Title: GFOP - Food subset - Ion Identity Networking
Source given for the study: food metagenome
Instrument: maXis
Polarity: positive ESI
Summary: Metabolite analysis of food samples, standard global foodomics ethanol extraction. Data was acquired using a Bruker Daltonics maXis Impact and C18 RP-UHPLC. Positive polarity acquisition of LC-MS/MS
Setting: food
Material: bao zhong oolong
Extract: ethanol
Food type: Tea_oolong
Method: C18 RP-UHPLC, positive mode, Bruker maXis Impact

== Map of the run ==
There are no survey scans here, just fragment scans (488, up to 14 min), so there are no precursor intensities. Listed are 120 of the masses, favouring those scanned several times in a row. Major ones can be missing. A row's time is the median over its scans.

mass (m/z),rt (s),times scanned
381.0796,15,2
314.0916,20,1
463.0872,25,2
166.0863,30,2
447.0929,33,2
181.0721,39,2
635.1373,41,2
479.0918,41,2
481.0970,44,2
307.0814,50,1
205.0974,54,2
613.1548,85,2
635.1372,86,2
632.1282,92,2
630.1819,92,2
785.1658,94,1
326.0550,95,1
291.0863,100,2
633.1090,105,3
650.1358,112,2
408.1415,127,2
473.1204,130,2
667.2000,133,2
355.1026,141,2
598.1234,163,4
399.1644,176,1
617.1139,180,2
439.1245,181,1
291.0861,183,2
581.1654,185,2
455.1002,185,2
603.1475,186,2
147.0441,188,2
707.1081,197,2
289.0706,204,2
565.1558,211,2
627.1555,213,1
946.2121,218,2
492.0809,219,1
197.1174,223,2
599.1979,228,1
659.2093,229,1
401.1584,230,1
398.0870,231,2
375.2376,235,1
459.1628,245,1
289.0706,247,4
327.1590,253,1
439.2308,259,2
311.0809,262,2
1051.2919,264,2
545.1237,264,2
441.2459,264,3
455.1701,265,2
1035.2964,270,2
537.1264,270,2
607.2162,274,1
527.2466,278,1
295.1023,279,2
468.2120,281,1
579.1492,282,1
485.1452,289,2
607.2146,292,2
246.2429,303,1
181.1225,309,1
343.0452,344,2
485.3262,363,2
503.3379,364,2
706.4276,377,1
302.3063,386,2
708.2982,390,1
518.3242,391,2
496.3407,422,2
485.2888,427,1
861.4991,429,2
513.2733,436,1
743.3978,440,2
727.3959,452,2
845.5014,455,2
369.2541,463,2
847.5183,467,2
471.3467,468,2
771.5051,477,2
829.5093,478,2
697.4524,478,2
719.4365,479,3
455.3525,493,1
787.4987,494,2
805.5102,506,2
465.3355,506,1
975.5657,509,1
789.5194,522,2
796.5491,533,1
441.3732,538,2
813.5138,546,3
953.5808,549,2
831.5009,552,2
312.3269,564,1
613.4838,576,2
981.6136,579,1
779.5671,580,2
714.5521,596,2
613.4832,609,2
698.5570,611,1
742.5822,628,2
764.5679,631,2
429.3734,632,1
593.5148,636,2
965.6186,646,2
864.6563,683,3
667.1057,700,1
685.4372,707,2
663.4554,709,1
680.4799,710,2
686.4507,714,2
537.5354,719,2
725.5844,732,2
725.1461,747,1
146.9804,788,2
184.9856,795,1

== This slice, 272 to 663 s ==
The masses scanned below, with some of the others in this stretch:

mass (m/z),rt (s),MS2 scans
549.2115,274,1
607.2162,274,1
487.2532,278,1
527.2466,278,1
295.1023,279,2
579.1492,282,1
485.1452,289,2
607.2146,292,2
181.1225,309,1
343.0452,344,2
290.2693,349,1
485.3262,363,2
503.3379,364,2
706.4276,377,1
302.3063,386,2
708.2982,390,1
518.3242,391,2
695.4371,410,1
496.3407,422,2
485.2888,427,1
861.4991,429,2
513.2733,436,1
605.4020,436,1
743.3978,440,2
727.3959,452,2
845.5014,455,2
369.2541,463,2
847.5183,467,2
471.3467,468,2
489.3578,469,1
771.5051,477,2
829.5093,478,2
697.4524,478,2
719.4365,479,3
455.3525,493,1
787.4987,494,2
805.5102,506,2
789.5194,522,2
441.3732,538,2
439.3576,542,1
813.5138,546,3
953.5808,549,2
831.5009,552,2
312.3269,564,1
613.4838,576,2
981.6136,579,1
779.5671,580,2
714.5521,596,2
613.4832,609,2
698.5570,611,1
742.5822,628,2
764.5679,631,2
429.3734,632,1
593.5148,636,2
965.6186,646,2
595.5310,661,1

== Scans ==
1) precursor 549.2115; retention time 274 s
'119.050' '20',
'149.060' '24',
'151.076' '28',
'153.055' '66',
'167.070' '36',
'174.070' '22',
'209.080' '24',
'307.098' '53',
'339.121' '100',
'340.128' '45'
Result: Ion formula probably C31H33O9+. Confidence 0.74.
Annotated peaks: 119.050: C8H7O+; 149.060: C9H9O2+; 151.076: C9H11O2+; 153.055: C8H9O3+; 167.070: C9H11O3+; 307.098: C19H15O4+

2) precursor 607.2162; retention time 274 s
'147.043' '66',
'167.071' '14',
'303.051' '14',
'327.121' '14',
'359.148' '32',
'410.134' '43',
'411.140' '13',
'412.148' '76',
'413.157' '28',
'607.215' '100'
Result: Ion formula probably C31H36NaO11+. Confidence 0.56.
Annotated peaks: 147.043: C9H7O2+; 167.071: C9H11O3+; 303.051: C15H11O7+; 327.121: C17H20NaO5+; 410.134: C21H23NaO7+•; 411.140: C21H24NaO7+ (C10H12O4 lost); 413.157: C21H26NaO7+ (C10H10O4 lost); 607.215: C31H36NaO11+ precursor
Possible structures for C31H36O11 [M+Na]+ (probability): 5% COc1cc(C(O)C(OC)Oc2c(OC)cc(C3OCC4C(c5ccc(O)c(OC)c5)OCC34)cc2OC)ccc1O; 5% Hedyotol C, COc1cc(C(O)C(CO)Oc2c(OC)cc(C3OCC4C(c5ccc(O)c(OC)c5)OCC34)cc2OC)ccc1O; 4% Ficusesquilignan A, COc1cc(C(O)C(CO)Oc2ccc(C3OCC4C(c5cc(OC)c(O)c(OC)c5)OCC34)cc2OC)ccc1O; 3% COc1cc(C2OCC3C(c4cc(OC)c(OC(CO)C(O)c5cccc(O)c5OC)c(OC)c4)OCC23)ccc1O; 83% other

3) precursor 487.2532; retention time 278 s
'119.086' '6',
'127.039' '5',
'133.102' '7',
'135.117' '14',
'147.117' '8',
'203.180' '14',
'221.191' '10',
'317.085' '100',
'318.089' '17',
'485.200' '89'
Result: Small ions: 147.117 C11H15+, 135.117 C10H15+, 133.102 C10H13+, 127.039 C6H7O3+, 119.086 C9H11+.

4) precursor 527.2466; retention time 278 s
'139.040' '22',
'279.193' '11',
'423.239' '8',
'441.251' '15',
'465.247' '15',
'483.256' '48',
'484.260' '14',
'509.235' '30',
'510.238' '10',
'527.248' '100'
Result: Likely formula C24H40O11 ([M+Na]+, ion C24H40NaO11+). Confidence 0.79.
Annotated peaks: 139.040: C7H7O3+; 279.193: C15H28NaO3+; 423.239: C23H35O7+; 441.251: C23H37O8+ (CH3NaO3 lost); 465.247: C23H38NaO8+ (CH2O3 lost); 483.256: C23H40NaO9+ (CO2 lost); 509.235: C24H38NaO10+ (H2O lost); 527.248: C24H40NaO11+ precursor

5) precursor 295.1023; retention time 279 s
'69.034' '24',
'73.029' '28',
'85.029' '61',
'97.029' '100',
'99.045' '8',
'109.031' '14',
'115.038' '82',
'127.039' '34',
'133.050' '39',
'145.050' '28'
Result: Composition C11H19O9+; not identified further. Confidence 1.00.
Annotated peaks: 69.034: C4H5O+; 73.029: C3H5O2+; 85.029: C4H5O2+; 97.029: C5H5O2+ (C6H14O7 lost); 99.045: C5H7O2+ (C6H12O7 lost); 115.038: C5H7O3+ (C6H12O6 lost); 127.039: C6H7O3+ (C5H12O6 lost); 133.050: C5H9O4+ (C6H10O5 lost); 145.050: C6H9O4+ (C5H10O5 lost)

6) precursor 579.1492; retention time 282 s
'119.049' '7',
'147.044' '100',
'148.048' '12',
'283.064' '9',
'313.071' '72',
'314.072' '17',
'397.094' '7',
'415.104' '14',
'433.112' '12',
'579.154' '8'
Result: Likely formula C30H26O12 ([M+H]+, ion C30H27O12+). Confidence 0.99. Likely class: Flavonoids.
Annotated peaks: 119.049: C8H7O+; 147.044: C9H7O2+; 313.071: C17H13O6+; 397.094: C21H17O8+ (C9H10O4 lost); 415.104: C21H19O9+ (C9H8O3 lost); 433.112: C21H21O10+ (C9H6O2 lost); 579.154: C30H27O12+ precursor
Possible structures for C30H26O12 [M+H]+ (probability): 32% Vitexin 2''-O-p-coumarate, O=C(C=Cc1ccc(O)cc1)OC1C(c2c(O)cc(O)c3c(=O)cc(-c4ccc(O)cc4)oc23)OC(CO)C(O)C1O; 14% O=C(C=Cc1ccc(O)cc1)OCC1OC(c2c(O)cc(O)c3c(=O)cc(-c4ccc(O)cc4)oc23)C(O)C(O)C1O (in silico); 54% other

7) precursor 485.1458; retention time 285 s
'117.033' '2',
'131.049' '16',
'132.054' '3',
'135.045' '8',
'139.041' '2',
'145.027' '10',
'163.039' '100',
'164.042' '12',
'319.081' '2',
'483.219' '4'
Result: Tentatively O=C(C=Cc1ccccc1)OC1CC(O)(C(=O)O)CC(OC(=O)C=Cc2ccc(O)c(O)c2)C1O or a related isomer (C25H24O10, [M+H]+). Confidence 0.52. Likely class: Organooxygen compounds.
Annotated peaks: 131.049: C9H7O+; 135.045: C8H7O2+; 163.039: C9H7O3+
Possible structures for C25H24O10 [M+H]+ (probability): 36% O=C(C=Cc1ccccc1)OC1CC(O)(C(=O)O)CC(OC(=O)C=Cc2ccc(O)c(O)c2)C1O; 6% O=C(C=Cc1ccc(O)c(O)c1)OC1CC(O)(C(=O)O)CC(O)C1OC(=O)C=Cc1ccccc1 (in silico); 6% O=C(C=Cc1ccccc1)OC1CC(O)(C(=O)O)CC(O)C1OC(=O)C=Cc1ccc(O)c(O)c1 (in silico); 52% other

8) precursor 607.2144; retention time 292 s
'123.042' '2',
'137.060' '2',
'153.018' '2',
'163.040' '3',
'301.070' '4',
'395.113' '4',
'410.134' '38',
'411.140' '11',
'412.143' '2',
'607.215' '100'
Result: Likely formula C31H36O11 ([M+Na]+, ion C31H36NaO11+). Confidence 0.92. Likely class: Furanoid lignans.
Annotated peaks: 123.042: C5H8NaO2+; 137.060: C8H9O2+; 153.018: C7H5O4+; 395.113: C22H19O7+; 410.134: C21H23NaO7+•; 607.215: C31H36NaO11+ precursor
Possible structures for C31H36O11 [M+Na]+ (probability): 25% buddlenol B, COc1cc(C(O)C(CO)Oc2c(OC)cc(C3Oc4c(OC)cc(C=CCO)cc4C3CO)cc2OC)ccc1O; 23% Hedyotol C, COc1cc(C(O)C(CO)Oc2c(OC)cc(C3OCC4C(c5ccc(O)c(OC)c5)OCC34)cc2OC)ccc1O; 52% other

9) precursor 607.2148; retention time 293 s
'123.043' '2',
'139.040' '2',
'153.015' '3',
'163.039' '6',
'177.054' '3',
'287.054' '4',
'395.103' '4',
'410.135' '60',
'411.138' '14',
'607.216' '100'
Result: Likely formula C31H36O11 ([M+Na]+, ion C31H36NaO11+). Confidence 0.93. Likely class: Furanoid lignans.
Annotated peaks: 163.039: C9H7O3+; 177.054: C10H9O3+; 607.216: C31H36NaO11+ precursor
Possible structures for C31H36O11 [M+Na]+ (probability): 25% buddlenol B, COc1cc(C(O)C(CO)Oc2c(OC)cc(C3Oc4c(OC)cc(C=CCO)cc4C3CO)cc2OC)ccc1O; 23% Hedyotol C, COc1cc(C(O)C(CO)Oc2c(OC)cc(C3OCC4C(c5ccc(O)c(OC)c5)OCC34)cc2OC)ccc1O; 52% other

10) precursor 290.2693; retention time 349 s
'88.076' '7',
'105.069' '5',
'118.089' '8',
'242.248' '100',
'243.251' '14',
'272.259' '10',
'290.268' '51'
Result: Likely formula C16H35NO3 ([M+H]+, ion C16H36NO3+). Confidence 0.81.
Annotated peaks: 88.076: C4H10NO+; 105.069: C8H9+; 242.248: C15H32NO+ (CH4O2 lost); 272.259: C16H34NO2+ (H2O lost); 290.268: C16H36NO3+ precursor
Possible structures for C16H35NO3 [M+H]+ (probability): 46% N,N-bis(2-hydroxyethyl)dodecan-1-amine oxide, CCCCCCCCCCCC[N+]([O-])(CCO)CCO; 54% other

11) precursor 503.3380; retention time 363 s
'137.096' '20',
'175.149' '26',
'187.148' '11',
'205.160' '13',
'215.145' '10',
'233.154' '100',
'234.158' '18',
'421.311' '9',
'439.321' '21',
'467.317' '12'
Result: Likely formula C30H46O6 ([M+H]+, ion C30H47O6+). Confidence 0.83.
Annotated peaks: 137.096: C9H13O+; 175.149: C13H19+; 187.148: C14H19+; 233.154: C15H21O2+; 421.311: C29H41O2+; 439.321: C29H43O3+ (CH2O2 + H2O lost); 467.317: C30H43O4+ (2 H2O lost)

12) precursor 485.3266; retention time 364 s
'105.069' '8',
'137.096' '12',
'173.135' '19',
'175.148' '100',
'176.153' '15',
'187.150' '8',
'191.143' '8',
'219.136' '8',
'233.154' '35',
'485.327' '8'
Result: Appears at about the same time as scan 11, and the two masses fit one molecule, C30H46O6, as [M+H]+ there and [M+H-H2O]+ here. So this ion is probably C30H45O5+.
Annotated peaks: 137.096: C9H13O+; 175.148: C13H19+; 191.143: C13H19O+; 233.154: C15H21O2+; 485.327: C30H45O5+ precursor

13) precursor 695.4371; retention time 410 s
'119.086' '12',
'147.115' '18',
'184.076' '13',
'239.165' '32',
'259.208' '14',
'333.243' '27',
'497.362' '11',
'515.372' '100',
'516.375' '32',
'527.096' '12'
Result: Neutral losses: C6H12O6 to 515.372. Small ions: 119.086 C9H11+.

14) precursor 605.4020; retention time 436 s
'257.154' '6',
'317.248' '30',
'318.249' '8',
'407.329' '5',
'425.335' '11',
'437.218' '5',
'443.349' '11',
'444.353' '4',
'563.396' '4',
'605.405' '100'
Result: Neutral losses: C6H10O5 to 443.349.

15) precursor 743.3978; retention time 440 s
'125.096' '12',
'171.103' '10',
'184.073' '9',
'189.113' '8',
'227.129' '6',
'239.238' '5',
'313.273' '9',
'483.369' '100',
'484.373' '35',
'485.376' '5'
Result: A weak lead: PI 25:1;O2, C34H63O15P, [M+H]+. Confidence 0.67.
Annotated peaks: 125.096: C8H13O+; 189.113: C9H17O4+; 227.129: C12H19O4+; 239.238: C16H31O+; 313.273: C19H37O3+; 483.369: C28H51O6+

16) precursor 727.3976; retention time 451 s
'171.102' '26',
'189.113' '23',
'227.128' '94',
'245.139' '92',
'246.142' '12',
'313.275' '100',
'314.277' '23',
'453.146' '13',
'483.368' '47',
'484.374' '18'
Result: A weak lead: SQDG 25:1;O2, C34H62O14S, [M+H]+. Confidence 0.53.
Annotated peaks: 171.102: C9H15O3+; 189.113: C9H17O4+; 227.128: C12H19O4+; 245.139: C12H21O5+; 313.275: C19H37O3+

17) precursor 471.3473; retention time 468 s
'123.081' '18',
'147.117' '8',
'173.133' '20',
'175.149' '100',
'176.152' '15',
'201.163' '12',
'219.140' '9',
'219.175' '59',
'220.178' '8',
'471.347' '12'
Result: Composition C30H47O4+; not identified further. Confidence 0.99. Likely class: Prenol lipids.
Annotated peaks: 123.081: C8H11O+; 147.117: C11H15+; 173.133: C13H17+; 175.149: C13H19+; 201.163: C15H21+; 219.175: C15H23O+; 471.347: C30H47O4+ precursor

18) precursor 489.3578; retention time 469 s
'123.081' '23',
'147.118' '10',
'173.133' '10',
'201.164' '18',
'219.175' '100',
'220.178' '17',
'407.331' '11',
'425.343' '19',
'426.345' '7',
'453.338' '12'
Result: Composition C30H49O5+; not identified further. Confidence 0.99.
Annotated peaks: 123.081: C8H11O+; 173.133: C13H17+; 201.164: C15H21+; 219.175: C15H23O+; 407.331: C29H43O+; 425.343: C29H45O2+ (CH2O2 + H2O lost); 453.338: C30H45O3+ (2 H2O lost)
Possible structures for C30H48O5 [M+H]+ (probability): 16% euscaphic acid, CC1CCC2(C(=O)O)CCC3(C)C(=CCC4C5(C)CC(O)C(O)C(C)(C)C5CCC43C)C2C1(C)O; 10% CC(CC(O)C(C)(C)C(=O)O)C1=C2CC(O)C3C4(C)CCC(=O)C(C)(C)C4CCC3(C)C2(C)CC1; 4% CC1(C)CCC2(C(=O)O)CCC3(C)C4(C)CCC5C(C)(C)C(O)CCC5(C)C4C(=O)CC3(O)C2C1; 70% other

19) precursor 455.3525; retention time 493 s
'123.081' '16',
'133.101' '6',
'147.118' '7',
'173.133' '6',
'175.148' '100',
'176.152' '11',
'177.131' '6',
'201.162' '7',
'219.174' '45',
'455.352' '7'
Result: Composition C30H47O3+; not identified further. Confidence 0.95.
Annotated peaks: 123.081: C8H11O+; 133.101: C10H13+; 147.118: C11H15+; 173.133: C13H17+; 175.148: C13H19+; 219.174: C15H23O+; 455.352: C30H47O3+ precursor

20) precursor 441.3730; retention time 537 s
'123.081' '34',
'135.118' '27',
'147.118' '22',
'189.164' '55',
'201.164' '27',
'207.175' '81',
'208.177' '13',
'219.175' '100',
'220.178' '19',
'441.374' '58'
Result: Composition C30H49O2+; not identified further. Confidence 1.00.
Annotated peaks: 123.081: C8H11O+; 147.118: C11H15+; 189.164: C14H21+; 201.164: C15H21+; 207.175: C14H23O+; 219.175: C15H23O+; 441.374: C30H49O2+ precursor

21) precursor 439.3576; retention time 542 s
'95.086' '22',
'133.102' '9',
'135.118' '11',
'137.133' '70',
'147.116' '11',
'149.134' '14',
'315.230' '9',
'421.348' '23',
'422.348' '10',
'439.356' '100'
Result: Composition C30H47O2+; not identified further. Confidence 1.00.
Annotated peaks: 95.086: C7H11+; 135.118: C10H15+; 137.133: C10H17+; 147.116: C11H15+; 421.348: C30H45O+ (H2O lost); 439.356: C30H47O2+ precursor

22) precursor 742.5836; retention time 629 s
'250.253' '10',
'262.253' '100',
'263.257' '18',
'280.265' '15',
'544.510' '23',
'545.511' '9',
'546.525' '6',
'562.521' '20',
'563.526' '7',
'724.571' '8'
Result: Likely formula C42H79NO9 ([M+H]+, ion C42H80NO9+). Confidence 1.00.
Annotated peaks: 250.253: C17H32N+; 262.253: C18H32N+; 280.265: C18H34NO+; 544.510: C36H66NO2+ (C6H14O7 lost); 546.525: C36H68NO2+ (C6H12O7 lost); 562.521: C36H68NO3+ (C6H12O6 lost); 724.571: C42H78NO8+ (H2O lost)

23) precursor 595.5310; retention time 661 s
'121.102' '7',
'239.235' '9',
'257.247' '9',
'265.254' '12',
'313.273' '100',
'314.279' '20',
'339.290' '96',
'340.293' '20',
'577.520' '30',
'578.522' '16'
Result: Ion formula probably C37H71O5+.
Annotated peaks: 257.247: C16H33O2+; 313.273: C19H37O3+; 339.290: C21H39O3+; 577.520: C37H69O4+ (H2O lost)

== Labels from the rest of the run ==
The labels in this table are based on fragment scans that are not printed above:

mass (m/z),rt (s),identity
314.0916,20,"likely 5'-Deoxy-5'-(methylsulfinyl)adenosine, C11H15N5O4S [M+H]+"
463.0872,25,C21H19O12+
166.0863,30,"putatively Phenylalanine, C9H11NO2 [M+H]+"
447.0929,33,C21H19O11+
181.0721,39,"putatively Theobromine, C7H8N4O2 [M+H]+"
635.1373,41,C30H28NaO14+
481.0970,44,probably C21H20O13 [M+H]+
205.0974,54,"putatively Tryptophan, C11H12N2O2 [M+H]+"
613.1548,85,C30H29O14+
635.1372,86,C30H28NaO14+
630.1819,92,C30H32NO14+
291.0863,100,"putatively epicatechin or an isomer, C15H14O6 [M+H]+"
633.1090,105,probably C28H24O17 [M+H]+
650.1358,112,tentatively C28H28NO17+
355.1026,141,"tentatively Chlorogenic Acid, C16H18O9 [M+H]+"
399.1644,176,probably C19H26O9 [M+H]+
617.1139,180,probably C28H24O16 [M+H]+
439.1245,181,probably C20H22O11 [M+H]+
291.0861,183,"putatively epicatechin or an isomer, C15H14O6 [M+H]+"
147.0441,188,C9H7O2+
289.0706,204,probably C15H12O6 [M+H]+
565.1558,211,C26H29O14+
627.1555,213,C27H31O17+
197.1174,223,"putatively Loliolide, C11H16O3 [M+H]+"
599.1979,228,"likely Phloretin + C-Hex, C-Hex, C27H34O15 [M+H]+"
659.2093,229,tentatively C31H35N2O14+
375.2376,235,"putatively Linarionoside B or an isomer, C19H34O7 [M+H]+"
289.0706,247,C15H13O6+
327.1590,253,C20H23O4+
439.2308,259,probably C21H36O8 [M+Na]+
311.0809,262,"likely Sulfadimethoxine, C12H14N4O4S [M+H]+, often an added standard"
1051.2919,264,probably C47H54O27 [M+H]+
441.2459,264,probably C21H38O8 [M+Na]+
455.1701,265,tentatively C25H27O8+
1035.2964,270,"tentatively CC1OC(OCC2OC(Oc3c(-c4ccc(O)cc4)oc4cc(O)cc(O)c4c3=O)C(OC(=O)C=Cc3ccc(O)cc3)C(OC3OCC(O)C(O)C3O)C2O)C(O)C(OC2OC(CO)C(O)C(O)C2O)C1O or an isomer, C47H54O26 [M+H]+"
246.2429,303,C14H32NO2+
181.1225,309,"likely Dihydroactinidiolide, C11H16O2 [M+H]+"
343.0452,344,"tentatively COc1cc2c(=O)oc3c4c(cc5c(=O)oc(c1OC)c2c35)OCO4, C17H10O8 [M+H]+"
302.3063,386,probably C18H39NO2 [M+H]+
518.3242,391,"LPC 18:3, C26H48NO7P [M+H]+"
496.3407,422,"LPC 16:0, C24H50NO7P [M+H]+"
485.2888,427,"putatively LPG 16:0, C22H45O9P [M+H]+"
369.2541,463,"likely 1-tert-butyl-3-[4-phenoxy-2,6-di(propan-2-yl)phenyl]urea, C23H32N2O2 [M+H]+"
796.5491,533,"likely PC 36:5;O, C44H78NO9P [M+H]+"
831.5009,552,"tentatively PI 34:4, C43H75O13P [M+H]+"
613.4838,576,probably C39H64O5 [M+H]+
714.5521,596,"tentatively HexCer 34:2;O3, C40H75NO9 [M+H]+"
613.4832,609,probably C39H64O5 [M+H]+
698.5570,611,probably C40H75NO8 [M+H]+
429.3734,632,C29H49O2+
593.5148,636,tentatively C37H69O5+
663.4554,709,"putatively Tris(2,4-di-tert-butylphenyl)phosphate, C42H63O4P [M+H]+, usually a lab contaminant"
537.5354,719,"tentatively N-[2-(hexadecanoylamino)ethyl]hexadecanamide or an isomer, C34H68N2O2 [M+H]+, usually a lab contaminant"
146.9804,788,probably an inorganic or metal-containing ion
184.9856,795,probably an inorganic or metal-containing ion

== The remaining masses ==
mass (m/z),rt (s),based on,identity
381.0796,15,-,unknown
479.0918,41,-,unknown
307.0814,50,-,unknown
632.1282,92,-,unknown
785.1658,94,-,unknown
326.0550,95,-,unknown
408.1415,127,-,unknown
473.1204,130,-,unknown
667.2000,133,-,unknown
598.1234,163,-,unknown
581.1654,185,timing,probably [2M+H]+ of the molecule that gives 291.0861 (putatively epicatechin or an isomer)
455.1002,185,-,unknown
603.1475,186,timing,probably [2M+Na]+ of the molecule that gives 291.0861 (putatively epicatechin or an isomer)
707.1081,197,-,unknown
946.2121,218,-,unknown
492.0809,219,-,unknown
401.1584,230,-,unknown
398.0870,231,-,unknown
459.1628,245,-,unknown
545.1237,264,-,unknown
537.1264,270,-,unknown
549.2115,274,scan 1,tentatively C31H33O9+
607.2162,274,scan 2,tentatively C31H36NaO11+
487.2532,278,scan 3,unknown
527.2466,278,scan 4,probably C24H40O11 [M+Na]+
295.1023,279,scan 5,C11H19O9+
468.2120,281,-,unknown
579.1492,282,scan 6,probably C30H26O12 [M+H]+
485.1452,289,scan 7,"tentatively O=C(C=Cc1ccccc1)OC1CC(O)(C(=O)O)CC(OC(=O)C=Cc2ccc(O)c(O)c2)C1O or an isomer, C25H24O10 [M+H]+"
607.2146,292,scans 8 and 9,probably C31H36O11 [M+Na]+
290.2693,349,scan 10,probably C16H35NO3 [M+H]+
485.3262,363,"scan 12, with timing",probably [M+H-H2O]+ of the molecule that gives 503.3379 (C30H46O6)
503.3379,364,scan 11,probably C30H46O6 [M+H]+
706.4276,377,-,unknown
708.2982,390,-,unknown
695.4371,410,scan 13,unknown
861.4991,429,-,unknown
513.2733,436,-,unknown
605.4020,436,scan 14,unknown
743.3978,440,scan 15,"tentatively PI 25:1;O2, C34H63O15P [M+H]+"
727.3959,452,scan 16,"tentatively SQDG 25:1;O2, C34H62O14S [M+H]+"
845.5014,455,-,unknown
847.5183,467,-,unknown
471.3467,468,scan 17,C30H47O4+
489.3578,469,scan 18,C30H49O5+
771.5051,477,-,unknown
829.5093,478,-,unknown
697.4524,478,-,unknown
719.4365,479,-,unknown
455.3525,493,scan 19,C30H47O3+
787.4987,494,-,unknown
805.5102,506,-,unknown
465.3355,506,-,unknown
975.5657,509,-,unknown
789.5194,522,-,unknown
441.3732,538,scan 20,C30H49O2+
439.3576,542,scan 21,C30H47O2+
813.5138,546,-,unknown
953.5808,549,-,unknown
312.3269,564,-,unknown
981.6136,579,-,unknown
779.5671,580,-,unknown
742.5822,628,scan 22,probably C42H79NO9 [M+H]+
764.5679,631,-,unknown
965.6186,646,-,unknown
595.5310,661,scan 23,tentatively C37H71O5+
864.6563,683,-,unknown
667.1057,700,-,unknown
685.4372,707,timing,"probably [M+Na]+ of the molecule that gives 663.4554 (putatively Tris(2,4-di-tert-butylphenyl)phosphate), usually a lab contaminant"
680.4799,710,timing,"probably [M+NH4]+ of the molecule that gives 663.4554 (putatively Tris(2,4-di-tert-butylphenyl)phosphate), usually a lab contaminant"
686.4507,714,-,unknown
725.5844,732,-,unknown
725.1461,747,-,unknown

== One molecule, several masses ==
- At 183 s, 3 masses probably come from one molecule, putatively epicatechin or an isomer (C15H14O6): 291.0861 [M+H]+, 581.1654 [2M+H]+ and 603.1475 [2M+Na]+.
- At 364 s, 2 masses probably come from one molecule, C30H46O6: 503.3379 [M+H]+ and 485.3262 [M+H-H2O]+.
- At 709 s, 3 masses probably come from one molecule, putatively Tris(2,4-di-tert-butylphenyl)phosphate (C42H63O4P), usually a lab contaminant: 663.4554 [M+H]+, 685.4372 [M+Na]+ and 680.4799 [M+NH4]+.